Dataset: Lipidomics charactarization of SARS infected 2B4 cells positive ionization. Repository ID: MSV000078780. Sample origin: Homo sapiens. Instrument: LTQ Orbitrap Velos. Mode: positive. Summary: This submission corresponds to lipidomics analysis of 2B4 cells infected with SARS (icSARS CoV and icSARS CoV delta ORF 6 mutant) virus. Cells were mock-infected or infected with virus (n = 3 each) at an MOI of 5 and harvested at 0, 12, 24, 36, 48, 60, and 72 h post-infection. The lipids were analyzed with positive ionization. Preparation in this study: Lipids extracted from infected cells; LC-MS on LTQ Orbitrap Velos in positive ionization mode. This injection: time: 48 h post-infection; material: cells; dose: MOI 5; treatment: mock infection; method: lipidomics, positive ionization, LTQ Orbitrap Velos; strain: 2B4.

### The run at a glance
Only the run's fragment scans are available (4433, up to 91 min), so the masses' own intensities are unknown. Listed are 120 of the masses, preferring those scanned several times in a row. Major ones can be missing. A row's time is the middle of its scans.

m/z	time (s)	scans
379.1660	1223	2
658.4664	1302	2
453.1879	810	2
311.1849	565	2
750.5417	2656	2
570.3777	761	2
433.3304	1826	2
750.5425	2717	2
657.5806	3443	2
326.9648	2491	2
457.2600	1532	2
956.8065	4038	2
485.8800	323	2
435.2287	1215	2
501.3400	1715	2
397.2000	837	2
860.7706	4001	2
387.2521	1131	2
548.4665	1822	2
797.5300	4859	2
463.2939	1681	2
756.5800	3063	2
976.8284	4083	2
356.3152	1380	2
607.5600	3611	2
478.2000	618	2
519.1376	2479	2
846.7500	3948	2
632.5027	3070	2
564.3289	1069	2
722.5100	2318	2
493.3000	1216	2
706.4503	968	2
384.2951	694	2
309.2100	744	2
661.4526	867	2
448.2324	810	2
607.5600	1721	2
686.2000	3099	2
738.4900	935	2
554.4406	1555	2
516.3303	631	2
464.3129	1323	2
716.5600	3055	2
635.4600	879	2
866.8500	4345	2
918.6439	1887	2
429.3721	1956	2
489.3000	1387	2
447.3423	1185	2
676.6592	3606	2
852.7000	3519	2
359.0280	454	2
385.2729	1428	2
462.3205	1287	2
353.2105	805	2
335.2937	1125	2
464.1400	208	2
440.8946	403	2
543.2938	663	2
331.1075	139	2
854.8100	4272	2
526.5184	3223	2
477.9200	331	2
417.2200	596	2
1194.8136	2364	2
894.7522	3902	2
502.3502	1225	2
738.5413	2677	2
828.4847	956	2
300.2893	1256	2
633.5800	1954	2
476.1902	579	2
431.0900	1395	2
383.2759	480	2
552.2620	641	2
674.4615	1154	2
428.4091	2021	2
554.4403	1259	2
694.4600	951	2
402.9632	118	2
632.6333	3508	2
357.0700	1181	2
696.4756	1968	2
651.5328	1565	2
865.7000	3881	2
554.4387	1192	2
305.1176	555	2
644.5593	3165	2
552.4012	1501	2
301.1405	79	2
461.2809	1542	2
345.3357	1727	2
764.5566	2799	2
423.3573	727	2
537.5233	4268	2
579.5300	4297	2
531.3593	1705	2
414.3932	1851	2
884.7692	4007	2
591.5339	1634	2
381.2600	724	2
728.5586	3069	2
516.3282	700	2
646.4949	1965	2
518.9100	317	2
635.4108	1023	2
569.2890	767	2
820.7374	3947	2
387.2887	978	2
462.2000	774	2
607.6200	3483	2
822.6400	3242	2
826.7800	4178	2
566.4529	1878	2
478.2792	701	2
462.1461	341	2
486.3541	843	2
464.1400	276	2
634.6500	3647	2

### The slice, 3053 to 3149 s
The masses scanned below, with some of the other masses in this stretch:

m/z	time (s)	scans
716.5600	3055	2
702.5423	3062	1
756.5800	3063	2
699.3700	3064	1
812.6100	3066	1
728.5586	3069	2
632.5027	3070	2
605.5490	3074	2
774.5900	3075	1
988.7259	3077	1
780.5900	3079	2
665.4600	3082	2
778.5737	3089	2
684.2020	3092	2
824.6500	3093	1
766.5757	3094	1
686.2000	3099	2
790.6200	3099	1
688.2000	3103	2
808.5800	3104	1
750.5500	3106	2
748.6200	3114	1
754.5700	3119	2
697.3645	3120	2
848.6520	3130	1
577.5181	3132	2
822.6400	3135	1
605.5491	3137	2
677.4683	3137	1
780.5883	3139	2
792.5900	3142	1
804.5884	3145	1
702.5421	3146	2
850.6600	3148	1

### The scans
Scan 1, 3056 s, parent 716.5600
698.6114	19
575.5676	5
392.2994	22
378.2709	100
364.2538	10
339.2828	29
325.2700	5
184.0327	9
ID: Composition C40H79NO7P+; not identified further. This scan alone may not settle the call.

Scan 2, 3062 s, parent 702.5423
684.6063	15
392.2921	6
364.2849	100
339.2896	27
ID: Ion formula probably C39H77NO7P+.
Fragment ions: m/z 339.2896 C21H39O3+; m/z 364.2849 C22H38NO3+; m/z 392.2921 C20H43NO4P+

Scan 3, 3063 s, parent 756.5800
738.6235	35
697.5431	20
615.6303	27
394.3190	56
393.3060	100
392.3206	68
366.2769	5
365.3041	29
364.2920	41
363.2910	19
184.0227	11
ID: Ion formula probably C43H81NO7P+. The selected precursor is its M+2 isotope peak.

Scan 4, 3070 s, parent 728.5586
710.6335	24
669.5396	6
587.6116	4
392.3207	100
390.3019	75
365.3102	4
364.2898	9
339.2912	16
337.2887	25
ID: Ion formula probably C41H79NO7P+. This scan alone may not settle the call.
Fragment ions: m/z 337.2887 C25H37+; m/z 339.2912 C24H37N+•

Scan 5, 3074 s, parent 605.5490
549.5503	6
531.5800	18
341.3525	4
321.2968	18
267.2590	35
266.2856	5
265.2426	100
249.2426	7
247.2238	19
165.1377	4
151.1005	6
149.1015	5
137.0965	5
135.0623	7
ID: Composition C39H73O4+; not identified further. This scan alone may not settle the call. Some main peaks are unassigned, so the spectrum may be mixed.

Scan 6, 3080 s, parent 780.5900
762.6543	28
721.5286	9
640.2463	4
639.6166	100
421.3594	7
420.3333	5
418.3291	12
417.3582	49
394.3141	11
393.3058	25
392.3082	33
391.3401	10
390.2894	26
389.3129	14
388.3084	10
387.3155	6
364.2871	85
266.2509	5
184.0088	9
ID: Ion formula probably C45H83NO7P+. This scan alone may not settle the call.

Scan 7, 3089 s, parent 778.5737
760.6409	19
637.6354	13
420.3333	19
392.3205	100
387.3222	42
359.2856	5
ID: Ion formula probably C45H81NO7P+. This scan alone may not settle the call.

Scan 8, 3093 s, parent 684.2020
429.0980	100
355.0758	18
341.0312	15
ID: Likely siloxane background ion. This scan alone may not settle the call.

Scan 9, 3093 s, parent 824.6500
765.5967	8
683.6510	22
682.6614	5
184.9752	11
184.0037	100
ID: Ion formula probably C48H91NO7P+. This scan alone may not settle the call.

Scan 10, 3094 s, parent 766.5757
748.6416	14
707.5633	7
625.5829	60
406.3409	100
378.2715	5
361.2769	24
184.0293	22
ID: Ion formula probably C44H81NO7P+. This scan alone may not settle the call.

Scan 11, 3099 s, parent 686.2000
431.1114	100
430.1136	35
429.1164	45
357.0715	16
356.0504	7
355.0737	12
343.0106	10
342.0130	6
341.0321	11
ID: Likely siloxane background ion. This scan alone may not settle the call.

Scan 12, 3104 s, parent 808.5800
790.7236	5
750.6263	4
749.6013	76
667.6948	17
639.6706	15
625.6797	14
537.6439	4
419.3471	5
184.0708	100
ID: Ion formula probably C46H83NO8P+. This scan alone may not settle the call. Some main peaks are unassigned, so the spectrum may be mixed.

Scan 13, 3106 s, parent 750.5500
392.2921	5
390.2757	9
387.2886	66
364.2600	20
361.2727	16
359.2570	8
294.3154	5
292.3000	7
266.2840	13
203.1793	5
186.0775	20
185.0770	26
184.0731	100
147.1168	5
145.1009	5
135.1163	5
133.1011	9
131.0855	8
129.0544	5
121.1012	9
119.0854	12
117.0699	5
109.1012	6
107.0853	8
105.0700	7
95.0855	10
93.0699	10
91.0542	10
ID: Small ions: 147.1168 C11H15+, 135.1163 C10H15+, 133.1011 C10H13+, 131.0855 C10H11+, 121.1012 C9H13+, 119.0854 C9H11+, 109.1012 C8H13+, 107.0853 C8H11+, 105.0700 C8H9+, 95.0855 C7H11+, 93.0699 C7H9+, 91.0542 C7H7+. No confident formula. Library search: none.

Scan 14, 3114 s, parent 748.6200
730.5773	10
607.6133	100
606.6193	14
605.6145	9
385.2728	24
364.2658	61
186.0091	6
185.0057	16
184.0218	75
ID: Ion formula probably C42H87NO7P+. This scan alone may not settle the call.

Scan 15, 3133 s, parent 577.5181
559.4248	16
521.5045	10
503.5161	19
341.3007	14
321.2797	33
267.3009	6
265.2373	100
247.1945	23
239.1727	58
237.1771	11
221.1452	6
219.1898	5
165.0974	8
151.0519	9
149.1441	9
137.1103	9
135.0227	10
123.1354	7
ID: Composition C37H69O4+; not identified further. This scan alone may not settle the call. Some main peaks are unassigned, so the spectrum may be mixed.

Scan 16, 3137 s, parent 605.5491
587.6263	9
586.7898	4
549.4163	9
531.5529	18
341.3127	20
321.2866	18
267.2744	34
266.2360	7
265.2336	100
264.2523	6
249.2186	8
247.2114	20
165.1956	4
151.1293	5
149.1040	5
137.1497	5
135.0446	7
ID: Ion formula probably C39H73O4+. Some main peaks are unassigned, so the spectrum may be mixed.

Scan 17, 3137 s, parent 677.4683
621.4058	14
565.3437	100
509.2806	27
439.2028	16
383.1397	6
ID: Ion formula probably C43H66O4P+.
Fragment ions: m/z 383.1397 C22H24O4P+; m/z 439.2028 C26H32O4P+; m/z 509.2806 C31H42O4P+; m/z 565.3437 C35H50O4P+; m/z 621.4058 C39H58O4P+ loss of C4H8

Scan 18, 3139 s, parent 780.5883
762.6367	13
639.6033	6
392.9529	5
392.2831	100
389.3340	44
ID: Ion formula probably C45H83NO7P+.

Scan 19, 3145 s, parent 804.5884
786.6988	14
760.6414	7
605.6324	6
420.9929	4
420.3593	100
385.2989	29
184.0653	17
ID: Composition C47H83NO7P+; not identified further. This scan alone may not settle the call.
Fragment ions: m/z 420.3593 C23H51NO3P+

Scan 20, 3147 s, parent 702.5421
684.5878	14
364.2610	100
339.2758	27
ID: Ion formula probably C39H77NO7P+.
Fragment ions: m/z 364.2610 C18H39NO4P+

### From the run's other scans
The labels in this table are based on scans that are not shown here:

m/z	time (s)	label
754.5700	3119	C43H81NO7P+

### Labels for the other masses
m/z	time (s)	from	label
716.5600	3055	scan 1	probably C40H79NO7P+
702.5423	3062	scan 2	tentatively C39H77NO7P+
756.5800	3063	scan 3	perhaps an isotope peak of C43H81NO7P+
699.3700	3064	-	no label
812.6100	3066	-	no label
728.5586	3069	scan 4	tentatively C41H79NO7P+
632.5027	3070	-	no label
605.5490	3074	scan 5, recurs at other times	probably C39H73O4+ (the spectrum may be mixed) (perhaps background, or a peak's tail)
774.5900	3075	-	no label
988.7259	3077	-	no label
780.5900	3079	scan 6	tentatively C45H83NO7P+
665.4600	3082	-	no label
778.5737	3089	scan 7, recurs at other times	tentatively C45H81NO7P+ (perhaps background, or a peak's tail)
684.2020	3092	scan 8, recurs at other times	probably a siloxane background ion (perhaps background, or a peak's tail)
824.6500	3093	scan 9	tentatively C48H91NO7P+
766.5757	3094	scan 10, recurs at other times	tentatively C44H81NO7P+ (perhaps background, or a peak's tail)
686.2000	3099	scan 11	probably a siloxane background ion
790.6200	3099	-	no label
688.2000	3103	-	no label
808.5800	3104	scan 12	tentatively C46H83NO8P+ (the spectrum may be mixed)
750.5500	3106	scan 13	no label
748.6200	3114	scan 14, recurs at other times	tentatively C42H87NO7P+ (perhaps background, or a peak's tail)
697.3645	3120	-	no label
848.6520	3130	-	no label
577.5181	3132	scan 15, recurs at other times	probably C37H69O4+ (the spectrum may be mixed) (perhaps background, or a peak's tail)
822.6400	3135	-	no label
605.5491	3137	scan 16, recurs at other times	tentatively C39H73O4+ (the spectrum may be mixed) (perhaps background, or a peak's tail)
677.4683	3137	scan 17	tentatively C43H66O4P+
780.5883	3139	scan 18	tentatively C45H83NO7P+
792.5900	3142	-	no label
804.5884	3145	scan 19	probably C47H83NO7P+
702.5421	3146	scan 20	tentatively C39H77NO7P+
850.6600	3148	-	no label